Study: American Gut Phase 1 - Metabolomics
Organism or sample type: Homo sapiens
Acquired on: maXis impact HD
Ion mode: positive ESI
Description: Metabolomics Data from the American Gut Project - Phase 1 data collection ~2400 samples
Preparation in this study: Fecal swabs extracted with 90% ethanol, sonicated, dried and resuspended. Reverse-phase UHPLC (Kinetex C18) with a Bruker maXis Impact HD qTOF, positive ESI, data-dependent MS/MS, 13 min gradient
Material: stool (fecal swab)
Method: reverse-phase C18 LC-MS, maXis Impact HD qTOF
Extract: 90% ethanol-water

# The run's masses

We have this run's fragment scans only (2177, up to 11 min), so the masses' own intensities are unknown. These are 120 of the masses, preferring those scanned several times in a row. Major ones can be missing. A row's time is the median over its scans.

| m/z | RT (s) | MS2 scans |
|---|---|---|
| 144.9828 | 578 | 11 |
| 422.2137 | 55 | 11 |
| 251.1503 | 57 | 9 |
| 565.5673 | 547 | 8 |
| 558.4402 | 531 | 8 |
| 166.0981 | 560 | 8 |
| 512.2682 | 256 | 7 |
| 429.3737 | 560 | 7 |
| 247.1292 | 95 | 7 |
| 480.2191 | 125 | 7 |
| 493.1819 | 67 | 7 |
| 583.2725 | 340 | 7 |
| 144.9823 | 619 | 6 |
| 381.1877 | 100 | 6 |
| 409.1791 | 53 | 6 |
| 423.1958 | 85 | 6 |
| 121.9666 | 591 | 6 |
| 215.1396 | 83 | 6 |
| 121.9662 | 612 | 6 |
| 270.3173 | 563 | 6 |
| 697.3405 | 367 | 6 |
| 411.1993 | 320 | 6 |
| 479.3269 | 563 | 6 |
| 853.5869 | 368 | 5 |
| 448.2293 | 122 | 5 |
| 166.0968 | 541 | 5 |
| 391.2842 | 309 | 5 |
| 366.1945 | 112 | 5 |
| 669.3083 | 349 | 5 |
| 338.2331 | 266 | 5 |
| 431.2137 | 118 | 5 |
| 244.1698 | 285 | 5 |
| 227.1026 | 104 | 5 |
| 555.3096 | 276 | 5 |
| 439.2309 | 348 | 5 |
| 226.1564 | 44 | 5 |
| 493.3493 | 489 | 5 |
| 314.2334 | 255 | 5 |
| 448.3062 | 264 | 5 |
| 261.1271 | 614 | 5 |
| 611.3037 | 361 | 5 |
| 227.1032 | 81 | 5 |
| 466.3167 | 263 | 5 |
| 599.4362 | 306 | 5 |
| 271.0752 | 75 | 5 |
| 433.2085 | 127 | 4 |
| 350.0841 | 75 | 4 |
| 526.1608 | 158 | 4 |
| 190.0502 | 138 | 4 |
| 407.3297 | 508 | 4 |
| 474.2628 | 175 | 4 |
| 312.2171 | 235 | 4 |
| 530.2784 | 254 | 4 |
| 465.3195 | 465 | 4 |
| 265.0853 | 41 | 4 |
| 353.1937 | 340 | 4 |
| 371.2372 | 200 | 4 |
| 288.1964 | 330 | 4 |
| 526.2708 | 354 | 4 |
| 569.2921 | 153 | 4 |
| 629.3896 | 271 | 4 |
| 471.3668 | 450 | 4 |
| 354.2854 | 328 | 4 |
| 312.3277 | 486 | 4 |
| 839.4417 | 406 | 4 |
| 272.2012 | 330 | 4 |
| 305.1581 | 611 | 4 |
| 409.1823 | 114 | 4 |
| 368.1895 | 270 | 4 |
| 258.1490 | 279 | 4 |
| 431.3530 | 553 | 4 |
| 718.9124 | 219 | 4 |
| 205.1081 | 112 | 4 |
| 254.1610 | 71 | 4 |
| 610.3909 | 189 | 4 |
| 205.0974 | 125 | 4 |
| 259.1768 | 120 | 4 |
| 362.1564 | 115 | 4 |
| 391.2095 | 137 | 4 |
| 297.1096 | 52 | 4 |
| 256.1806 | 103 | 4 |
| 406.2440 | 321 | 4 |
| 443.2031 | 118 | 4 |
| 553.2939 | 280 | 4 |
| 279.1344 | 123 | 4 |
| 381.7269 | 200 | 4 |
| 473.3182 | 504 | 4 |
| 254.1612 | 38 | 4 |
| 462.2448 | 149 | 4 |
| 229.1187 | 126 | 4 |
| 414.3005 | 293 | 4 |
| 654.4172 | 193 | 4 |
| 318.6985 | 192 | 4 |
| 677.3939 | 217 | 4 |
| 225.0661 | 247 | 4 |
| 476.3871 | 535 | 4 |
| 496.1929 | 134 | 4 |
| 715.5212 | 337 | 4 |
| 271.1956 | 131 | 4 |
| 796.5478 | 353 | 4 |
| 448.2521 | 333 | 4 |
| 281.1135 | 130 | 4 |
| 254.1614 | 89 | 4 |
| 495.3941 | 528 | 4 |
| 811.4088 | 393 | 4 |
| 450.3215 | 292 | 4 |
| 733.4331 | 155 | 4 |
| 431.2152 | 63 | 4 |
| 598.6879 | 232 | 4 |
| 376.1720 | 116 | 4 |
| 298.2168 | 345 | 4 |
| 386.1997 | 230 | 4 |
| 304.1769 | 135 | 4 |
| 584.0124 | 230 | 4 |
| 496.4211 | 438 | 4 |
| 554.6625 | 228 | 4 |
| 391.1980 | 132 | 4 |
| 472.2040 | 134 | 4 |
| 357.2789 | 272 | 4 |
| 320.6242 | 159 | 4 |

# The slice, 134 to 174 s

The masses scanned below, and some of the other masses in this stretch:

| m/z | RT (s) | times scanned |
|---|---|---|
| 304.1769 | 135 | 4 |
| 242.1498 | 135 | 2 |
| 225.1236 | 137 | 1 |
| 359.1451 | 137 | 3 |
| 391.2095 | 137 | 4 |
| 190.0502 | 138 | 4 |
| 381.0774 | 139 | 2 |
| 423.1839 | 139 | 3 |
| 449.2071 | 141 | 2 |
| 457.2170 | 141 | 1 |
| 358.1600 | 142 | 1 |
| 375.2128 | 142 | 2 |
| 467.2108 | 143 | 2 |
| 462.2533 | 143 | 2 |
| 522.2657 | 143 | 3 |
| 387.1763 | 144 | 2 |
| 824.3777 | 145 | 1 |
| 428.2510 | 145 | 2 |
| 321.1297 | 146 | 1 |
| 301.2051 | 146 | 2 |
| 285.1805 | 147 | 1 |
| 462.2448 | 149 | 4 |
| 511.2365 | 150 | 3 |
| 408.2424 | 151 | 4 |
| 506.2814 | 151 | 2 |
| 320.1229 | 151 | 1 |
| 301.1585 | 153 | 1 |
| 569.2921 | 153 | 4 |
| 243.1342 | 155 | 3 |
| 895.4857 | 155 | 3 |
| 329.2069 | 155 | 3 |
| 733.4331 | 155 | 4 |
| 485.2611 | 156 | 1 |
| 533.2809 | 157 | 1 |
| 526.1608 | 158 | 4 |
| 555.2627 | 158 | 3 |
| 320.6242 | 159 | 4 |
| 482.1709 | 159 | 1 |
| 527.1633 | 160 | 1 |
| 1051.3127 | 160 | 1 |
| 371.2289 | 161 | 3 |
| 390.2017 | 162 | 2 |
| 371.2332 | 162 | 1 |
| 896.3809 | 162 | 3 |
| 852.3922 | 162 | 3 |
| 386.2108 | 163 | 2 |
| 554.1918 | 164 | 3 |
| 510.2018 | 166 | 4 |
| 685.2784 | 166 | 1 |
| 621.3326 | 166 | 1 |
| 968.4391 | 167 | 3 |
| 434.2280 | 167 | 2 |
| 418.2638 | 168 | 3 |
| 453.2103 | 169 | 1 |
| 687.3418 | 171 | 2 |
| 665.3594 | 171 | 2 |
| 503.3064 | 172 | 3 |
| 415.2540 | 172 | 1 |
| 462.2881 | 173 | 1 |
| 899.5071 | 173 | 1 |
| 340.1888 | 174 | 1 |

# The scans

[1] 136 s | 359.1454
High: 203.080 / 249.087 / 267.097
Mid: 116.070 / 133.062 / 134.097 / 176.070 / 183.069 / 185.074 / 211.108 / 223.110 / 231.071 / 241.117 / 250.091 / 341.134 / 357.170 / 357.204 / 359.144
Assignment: Likely formula C15H22N2O8 ([M+H]+, ion C15H23N2O8+). A better scan would help confirm this. Estimated probability 0.78.
Assigned peaks:
- 359.144 = C15H23N2O8+ precursor
- 341.134 = C15H21N2O7+ (loss of H2O)
- 267.097 = C12H15N2O5+ (loss of C3H8O3)
- 249.087 = C12H13N2O4+
- 211.108 = C10H15N2O3+ (loss of C5H8O5)
- 134.097 = C9H12N+

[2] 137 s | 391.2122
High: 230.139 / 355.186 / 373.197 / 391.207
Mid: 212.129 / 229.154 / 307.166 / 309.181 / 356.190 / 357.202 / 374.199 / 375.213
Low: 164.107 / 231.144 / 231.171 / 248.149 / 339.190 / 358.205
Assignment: Small ions: 164.107 C10H14NO+.

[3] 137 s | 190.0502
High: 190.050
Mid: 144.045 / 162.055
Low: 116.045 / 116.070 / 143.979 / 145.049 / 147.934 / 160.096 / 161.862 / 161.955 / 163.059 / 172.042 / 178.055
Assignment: [M+H]+ of C10H7NO3; best candidate, uncertain: Kynurenic acid, O=C(O)c1cc(=O)c2ccccc2[nH]1. A better scan would help confirm this. Estimated probability 0.54.
Assigned peaks:
- 190.050 = C10H8NO3+ precursor
- 162.055 = C9H8NO2+ (loss of CO)
- 144.045 = C9H6NO+ (loss of CH2O2)
Possible structures for C10H7NO3 [M+H]+ (probability):
- Kynurenic acid, O=C(O)c1cc(=O)c2ccccc2[nH]1: 0.54
- 8-hydroxy-2-quinolinecarboxylic acid, O=C(O)c1ccc2cccc(O)c2n1: 0.10
- other: 0.36

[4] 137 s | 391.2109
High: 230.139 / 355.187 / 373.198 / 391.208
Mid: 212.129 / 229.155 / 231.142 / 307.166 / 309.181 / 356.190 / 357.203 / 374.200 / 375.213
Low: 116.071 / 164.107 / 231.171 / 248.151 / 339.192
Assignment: Small ions: 164.107 C10H14NO+, 116.071 C5H10NO2+.

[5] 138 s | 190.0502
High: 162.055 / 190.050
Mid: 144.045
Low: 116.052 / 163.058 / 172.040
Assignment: [M+H]+ of C10H7NO3, probably Kynurenic acid, O=C(O)c1cc(=O)c2ccccc2[nH]1. Estimated probability 0.79.
Assigned peaks:
- 190.050 = C10H8NO3+ precursor
- 172.040 = C10H6NO2+ (loss of H2O)
- 162.055 = C9H8NO2+ (loss of CO)
- 144.045 = C9H6NO+ (loss of CH2O2)
Possible structures for C10H7NO3 [M+H]+ (probability):
- Kynurenic acid, O=C(O)c1cc(=O)c2ccccc2[nH]1: 0.79
- 8-hydroxy-2-quinolinecarboxylic acid, O=C(O)c1ccc2cccc(O)c2n1: 0.05
- other: 0.16

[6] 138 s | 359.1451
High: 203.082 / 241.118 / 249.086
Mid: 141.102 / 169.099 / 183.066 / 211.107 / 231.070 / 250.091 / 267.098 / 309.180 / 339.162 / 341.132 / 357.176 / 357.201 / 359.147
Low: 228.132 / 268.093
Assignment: Ion formula probably C15H23N2O8+. A better scan would help confirm this.

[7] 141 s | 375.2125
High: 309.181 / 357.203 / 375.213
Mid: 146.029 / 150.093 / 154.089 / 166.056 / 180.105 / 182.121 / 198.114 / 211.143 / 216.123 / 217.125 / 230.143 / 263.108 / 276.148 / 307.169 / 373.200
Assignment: Ion formula probably C17H31N2O7+.

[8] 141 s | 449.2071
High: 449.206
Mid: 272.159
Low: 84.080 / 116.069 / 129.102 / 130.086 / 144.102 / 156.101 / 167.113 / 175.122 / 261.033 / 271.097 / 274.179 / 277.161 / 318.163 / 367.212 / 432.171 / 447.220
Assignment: Small ions: 144.102 C7H14NO2+, 130.086 C6H12NO2+.

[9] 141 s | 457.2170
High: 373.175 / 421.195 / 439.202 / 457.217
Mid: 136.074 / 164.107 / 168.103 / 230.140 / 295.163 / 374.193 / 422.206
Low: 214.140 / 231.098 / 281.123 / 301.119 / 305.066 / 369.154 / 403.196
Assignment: Small ions: 168.103 C9H14NO2+, 164.107 C10H14NO+.

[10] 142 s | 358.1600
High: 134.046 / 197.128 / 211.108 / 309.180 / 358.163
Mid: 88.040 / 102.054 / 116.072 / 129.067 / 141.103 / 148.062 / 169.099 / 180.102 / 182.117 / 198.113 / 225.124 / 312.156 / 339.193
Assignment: Losses from the precursor: CH2O2 to 312.156. Small ions: 148.062 C6H6N5+, 141.103 C7H13N2O+, 134.046 C5H4N5+, 88.040 C3H6NO2+.

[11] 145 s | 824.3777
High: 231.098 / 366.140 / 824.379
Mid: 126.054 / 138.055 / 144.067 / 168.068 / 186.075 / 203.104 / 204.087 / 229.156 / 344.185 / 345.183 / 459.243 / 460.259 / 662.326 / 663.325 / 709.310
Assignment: Losses from the precursor: C6H10O5 to 662.326. Small ions: 138.055 C7H8NO2+.

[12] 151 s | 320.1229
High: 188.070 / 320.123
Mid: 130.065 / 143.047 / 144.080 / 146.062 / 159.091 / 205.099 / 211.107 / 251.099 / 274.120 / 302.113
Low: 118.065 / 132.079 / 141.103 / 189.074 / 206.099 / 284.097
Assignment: Losses from the precursor: H2O to 302.113. Small ions: 130.065 C9H8N+, 118.065 C8H8N+. Commonly read as 130.065 (indole methylene), though other structures fit.

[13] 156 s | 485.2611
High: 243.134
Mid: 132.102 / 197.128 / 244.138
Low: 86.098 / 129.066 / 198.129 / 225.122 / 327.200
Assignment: Ion formula probably C22H37N4O8+. Estimated probability 0.90.
Assigned peaks:
- 243.134 = C11H19N2O4+
- 197.128 = C10H17N2O2+
- 132.102 = C6H14NO2+
- 129.066 = C5H9N2O2+

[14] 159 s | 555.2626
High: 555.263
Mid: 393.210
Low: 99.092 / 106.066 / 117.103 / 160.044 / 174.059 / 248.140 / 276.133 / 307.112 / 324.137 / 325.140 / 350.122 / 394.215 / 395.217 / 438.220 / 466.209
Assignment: Likely formula C22H44O14 ([M+Na]+, ion C22H44NaO14+). A better scan would help confirm this. Estimated probability 0.73.
Assigned peaks:
- 555.263 = C22H44NaO14+ precursor
- 393.210 = C16H34NaO9+ (loss of C6H10O5)
Possible structures for C22H44O14 [M+Na]+ (probability):
- OCCOCCOCCOCCOCCOCCOCCOCCOC1OC(CO)C(O)C(O)C1O (in silico): 0.13
- other: 0.87

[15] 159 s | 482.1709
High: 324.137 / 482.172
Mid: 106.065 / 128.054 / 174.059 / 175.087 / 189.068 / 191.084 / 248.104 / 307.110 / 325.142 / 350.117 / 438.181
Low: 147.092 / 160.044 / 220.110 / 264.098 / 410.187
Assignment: Likely formula C20H27N5O7S ([M+H]+, ion C20H28N5O7S+). Estimated probability 0.79.
Assigned peaks:
- 482.172 = C20H28N5O7S+ precursor
- 438.181 = C19H28N5O5S+ (loss of CO2)
- 410.187 = C18H28N5O4S+ (loss of C2O3)
- 350.117 = C16H20N3O4S+ (loss of C4H8N2O3)
- 324.137 = C15H22N3O3S+ (loss of C5H6N2O4)
- 307.110 = C13H17N5O2S+•
- 264.098 = C12H14N3O4+
- 248.104 = C12H14N3O3+
- 175.087 = C10H11N2O+
- 174.059 = C7H12NO2S+
- 147.092 = C9H11N2+
- 128.054 = C6H10NS+
- 106.065 = C7H8N+

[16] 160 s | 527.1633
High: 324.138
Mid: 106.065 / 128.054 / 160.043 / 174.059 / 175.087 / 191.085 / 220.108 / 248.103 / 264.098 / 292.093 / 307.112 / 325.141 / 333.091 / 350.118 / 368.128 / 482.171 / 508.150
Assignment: Small ions: 106.065 C7H8N+.

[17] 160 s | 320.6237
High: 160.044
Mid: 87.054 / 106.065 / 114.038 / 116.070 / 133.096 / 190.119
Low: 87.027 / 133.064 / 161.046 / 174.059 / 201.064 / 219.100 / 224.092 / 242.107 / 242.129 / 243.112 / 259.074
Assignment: Small ions: 116.070 C5H10NO2+, 106.065 C7H8N+.

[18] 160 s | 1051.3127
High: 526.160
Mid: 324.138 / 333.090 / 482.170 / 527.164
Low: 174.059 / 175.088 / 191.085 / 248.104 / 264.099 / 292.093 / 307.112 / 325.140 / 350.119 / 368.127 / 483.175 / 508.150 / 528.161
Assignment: Ion formula probably C42H55N10O18S2+. Some main peaks are unassigned, so the spectrum may be mixed.

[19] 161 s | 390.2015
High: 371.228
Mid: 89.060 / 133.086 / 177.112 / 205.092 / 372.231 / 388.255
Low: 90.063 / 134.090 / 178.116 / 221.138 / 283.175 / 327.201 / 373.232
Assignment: Small ions: 89.060 C4H9O2+. Commonly read as 89.060 (polyethylene glycol unit), though other structures fit.

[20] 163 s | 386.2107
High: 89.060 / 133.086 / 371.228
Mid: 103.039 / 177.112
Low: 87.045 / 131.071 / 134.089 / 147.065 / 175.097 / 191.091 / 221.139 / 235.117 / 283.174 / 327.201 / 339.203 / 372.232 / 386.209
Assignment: Likely magnesium adduct ion: MgC13H34N2O9+. Estimated probability 0.74.

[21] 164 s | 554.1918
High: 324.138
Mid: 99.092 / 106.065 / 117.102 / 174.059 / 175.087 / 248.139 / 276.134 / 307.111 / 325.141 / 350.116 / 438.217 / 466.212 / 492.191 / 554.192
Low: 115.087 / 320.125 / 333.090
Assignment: Likely formula C23H31N5O9S ([M+H]+, ion C23H32N5O9S+). Estimated probability 0.81. Likely class: Carboxylic acids and derivatives.
Assigned peaks:
- 554.192 = C23H32N5O9S+ precursor
- 492.191 = C22H30N5O6S+ (loss of CH2O3)
- 466.212 = C21H32N5O5S+ (loss of C2O4)
- 438.217 = C20H32N5O4S+ (loss of C3O5)
- 324.138 = C15H22N3O3S+
- 307.111 = C15H19N2O3S+
- 276.134 = C14H18N3O3+
- 248.139 = C13H18N3O2+
- 175.087 = C10H11N2O+
- 174.059 = C7H12NO2S+
- 117.102 = C5H13N2O+
- 115.087 = C5H11N2O+
- 106.065 = C7H8N+
- 99.092 = C5H11N2+
Possible structures for C23H31N5O9S [M+H]+ (probability):
- CCN(CCNC(=O)NC(C(=O)NC(C(=O)O)C1NC(C(=O)O)C(C)(C)S1)c1ccccc1)C(=O)C(=O)O: 0.28
- other: 0.72

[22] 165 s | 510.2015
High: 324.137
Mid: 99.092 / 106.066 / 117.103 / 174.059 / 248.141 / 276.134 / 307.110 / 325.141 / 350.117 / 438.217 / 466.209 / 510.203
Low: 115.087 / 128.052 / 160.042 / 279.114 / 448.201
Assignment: Ion formula probably C22H32N5O7S+. Estimated probability 0.56.
Assigned peaks:
- 510.203 = C22H32N5O7S+ precursor
- 448.201 = C21H30N5O4S+ (loss of CH2O3)
- 438.217 = C20H32N5O4S+ (loss of C2O3)
- 350.117 = C16H20N3O4S+ (loss of C6H12N2O3)
- 307.110 = C13H17N5O2S+•
- 276.134 = C14H18N3O3+
- 248.141 = C13H18N3O2+
- 174.059 = C7H12NO2S+
- 160.042 = C6H10NO2S+
- 117.103 = C5H13N2O+
- 115.087 = C5H11N2O+
- 106.066 = C7H8N+
- 99.092 = C5H11N2+

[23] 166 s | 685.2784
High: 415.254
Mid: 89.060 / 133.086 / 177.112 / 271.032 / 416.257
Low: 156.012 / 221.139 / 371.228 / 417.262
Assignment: Small ions: 89.060 C4H9O2+. Commonly read as 89.060 (polyethylene glycol unit), though other structures fit.

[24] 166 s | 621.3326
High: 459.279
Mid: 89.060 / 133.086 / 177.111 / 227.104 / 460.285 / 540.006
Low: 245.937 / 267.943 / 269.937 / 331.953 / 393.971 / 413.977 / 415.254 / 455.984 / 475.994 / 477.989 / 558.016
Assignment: Likely formula C26H52O16 ([M+H]+, ion C26H53O16+).

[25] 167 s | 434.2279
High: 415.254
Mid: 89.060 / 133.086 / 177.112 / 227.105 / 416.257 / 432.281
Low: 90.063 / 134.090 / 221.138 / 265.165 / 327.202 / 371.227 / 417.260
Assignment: Small ions: 89.060 C4H9O2+. Commonly read as 89.060 (polyethylene glycol unit), though other structures fit.

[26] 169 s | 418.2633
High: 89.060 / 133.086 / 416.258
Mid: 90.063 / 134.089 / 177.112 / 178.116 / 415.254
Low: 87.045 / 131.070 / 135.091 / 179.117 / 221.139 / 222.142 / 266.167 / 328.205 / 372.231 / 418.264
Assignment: Small ions: 89.060 C4H9O2+. Commonly read as 89.060 (polyethylene glycol unit), though other structures fit.

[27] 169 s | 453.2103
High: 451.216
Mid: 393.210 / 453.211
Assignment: The ion is C18H38KO10+. Another ion of the same compound would help confirm this. Some main peaks are unassigned, so the spectrum may be mixed.

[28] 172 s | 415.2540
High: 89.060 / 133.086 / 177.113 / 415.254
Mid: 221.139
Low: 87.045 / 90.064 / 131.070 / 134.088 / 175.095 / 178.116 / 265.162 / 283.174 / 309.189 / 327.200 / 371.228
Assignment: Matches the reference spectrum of Nonaethylene glycol. Formula C18H38O10, ion [M+H]+, structure OCCOCCOCCOCCOCCOCCOCCOCCOCCO.
Assigned peaks:
- 415.254 = C18H39O10+ precursor
- 371.228 = C16H35O9+ (loss of C2H4O)
- 221.139 = C10H21O5+ (loss of C8H18O5)
- 177.113 = C8H17O4+
- 131.070 = C6H11O3+
- 89.060 = C4H9O2+
- 87.045 = C4H7O2+

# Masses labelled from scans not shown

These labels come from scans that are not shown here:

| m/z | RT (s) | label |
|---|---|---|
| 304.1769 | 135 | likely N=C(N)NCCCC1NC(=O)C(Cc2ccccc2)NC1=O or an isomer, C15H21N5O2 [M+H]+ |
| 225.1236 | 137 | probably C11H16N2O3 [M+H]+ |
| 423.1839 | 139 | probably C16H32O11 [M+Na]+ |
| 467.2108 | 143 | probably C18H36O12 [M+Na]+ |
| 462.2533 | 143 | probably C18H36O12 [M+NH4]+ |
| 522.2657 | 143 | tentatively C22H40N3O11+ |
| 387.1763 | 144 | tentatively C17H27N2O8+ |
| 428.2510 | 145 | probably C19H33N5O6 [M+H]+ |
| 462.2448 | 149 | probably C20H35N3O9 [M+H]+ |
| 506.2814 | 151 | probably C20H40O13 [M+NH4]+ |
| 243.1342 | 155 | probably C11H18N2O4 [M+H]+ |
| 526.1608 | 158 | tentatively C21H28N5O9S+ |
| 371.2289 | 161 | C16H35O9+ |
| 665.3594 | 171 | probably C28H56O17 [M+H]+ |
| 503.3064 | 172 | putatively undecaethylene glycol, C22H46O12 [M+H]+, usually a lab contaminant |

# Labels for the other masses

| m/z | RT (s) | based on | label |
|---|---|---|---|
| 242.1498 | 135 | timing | probably [M+NH4]+ of the molecule that gives 225.1236 (C11H16N2O3) |
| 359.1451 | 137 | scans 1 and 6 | probably C15H22N2O8 [M+H]+ |
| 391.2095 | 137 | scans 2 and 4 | not assigned |
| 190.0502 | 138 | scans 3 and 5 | likely Kynurenic acid, C10H7NO3 [M+H]+ |
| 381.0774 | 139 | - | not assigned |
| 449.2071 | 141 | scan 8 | not assigned |
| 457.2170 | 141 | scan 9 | not assigned |
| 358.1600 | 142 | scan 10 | not assigned |
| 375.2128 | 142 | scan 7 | tentatively C17H31N2O7+ |
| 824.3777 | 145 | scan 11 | not assigned |
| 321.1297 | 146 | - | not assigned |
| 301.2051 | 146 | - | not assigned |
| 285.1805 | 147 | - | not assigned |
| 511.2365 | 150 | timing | probably [M+Na]+ of the molecule that gives 506.2814 (C20H40O13) |
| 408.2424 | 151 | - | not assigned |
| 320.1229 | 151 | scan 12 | not assigned |
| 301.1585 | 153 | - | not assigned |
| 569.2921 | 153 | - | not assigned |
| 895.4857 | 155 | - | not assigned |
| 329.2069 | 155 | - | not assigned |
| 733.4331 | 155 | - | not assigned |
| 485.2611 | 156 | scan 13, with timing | probably [2M+H]+ of the molecule that gives 243.1342 (C11H18N2O4) |
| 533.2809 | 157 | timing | probably [M+H]+ of the molecule that gives 555.2627 (C22H44O14) |
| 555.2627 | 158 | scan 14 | probably C22H44O14 [M+Na]+ |
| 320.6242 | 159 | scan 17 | not assigned |
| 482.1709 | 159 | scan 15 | probably C20H27N5O7S [M+H]+ |
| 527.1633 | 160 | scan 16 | not assigned |
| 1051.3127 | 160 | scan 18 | tentatively C42H55N10O18S2+ (the spectrum may be mixed) |
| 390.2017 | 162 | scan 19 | not assigned |
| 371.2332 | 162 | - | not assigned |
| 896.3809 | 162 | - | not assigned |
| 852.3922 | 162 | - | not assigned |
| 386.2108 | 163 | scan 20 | probably a magnesium adduct ion |
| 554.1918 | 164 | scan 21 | probably C23H31N5O9S [M+H]+ |
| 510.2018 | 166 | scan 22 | tentatively C22H32N5O7S+ |
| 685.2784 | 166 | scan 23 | not assigned |
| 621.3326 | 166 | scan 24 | probably C26H52O16 [M+H]+ |
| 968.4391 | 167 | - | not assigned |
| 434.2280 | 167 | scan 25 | not assigned |
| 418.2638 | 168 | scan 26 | not assigned |
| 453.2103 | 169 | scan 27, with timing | probably [M+K]+ of the molecule that gives 415.2540 (putatively Nonaethylene glycol), usually a lab contaminant |
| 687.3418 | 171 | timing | probably [M+Na]+ of the molecule that gives 665.3594 (C28H56O17) |
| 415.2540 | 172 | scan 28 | putatively Nonaethylene glycol, C18H38O10 [M+H]+, usually a lab contaminant |
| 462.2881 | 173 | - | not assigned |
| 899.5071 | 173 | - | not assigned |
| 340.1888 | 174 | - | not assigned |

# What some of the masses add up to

- At 137 s, 2 masses probably come from one molecule, C11H16N2O3: 225.1236 [M+H]+ and 242.1498 [M+NH4]+.
- At 151 s, 2 masses probably come from one molecule, C20H40O13: 506.2814 [M+NH4]+ and 511.2365 [M+Na]+.
- At 155 s, 2 masses probably come from one molecule, C11H18N2O4: 243.1342 [M+H]+ and 485.2611 [2M+H]+.
- At 158 s, 2 masses probably come from one molecule, C22H44O14: 555.2627 [M+Na]+ and 533.2809 [M+H]+.
- At 171 s, 2 masses probably come from one molecule, C28H56O17: 665.3594 [M+H]+ and 687.3418 [M+Na]+.
- At 172 s, 2 masses probably come from one molecule, putatively Nonaethylene glycol (C18H38O10), usually a lab contaminant: 415.2540 [M+H]+ and 453.2103 [M+K]+.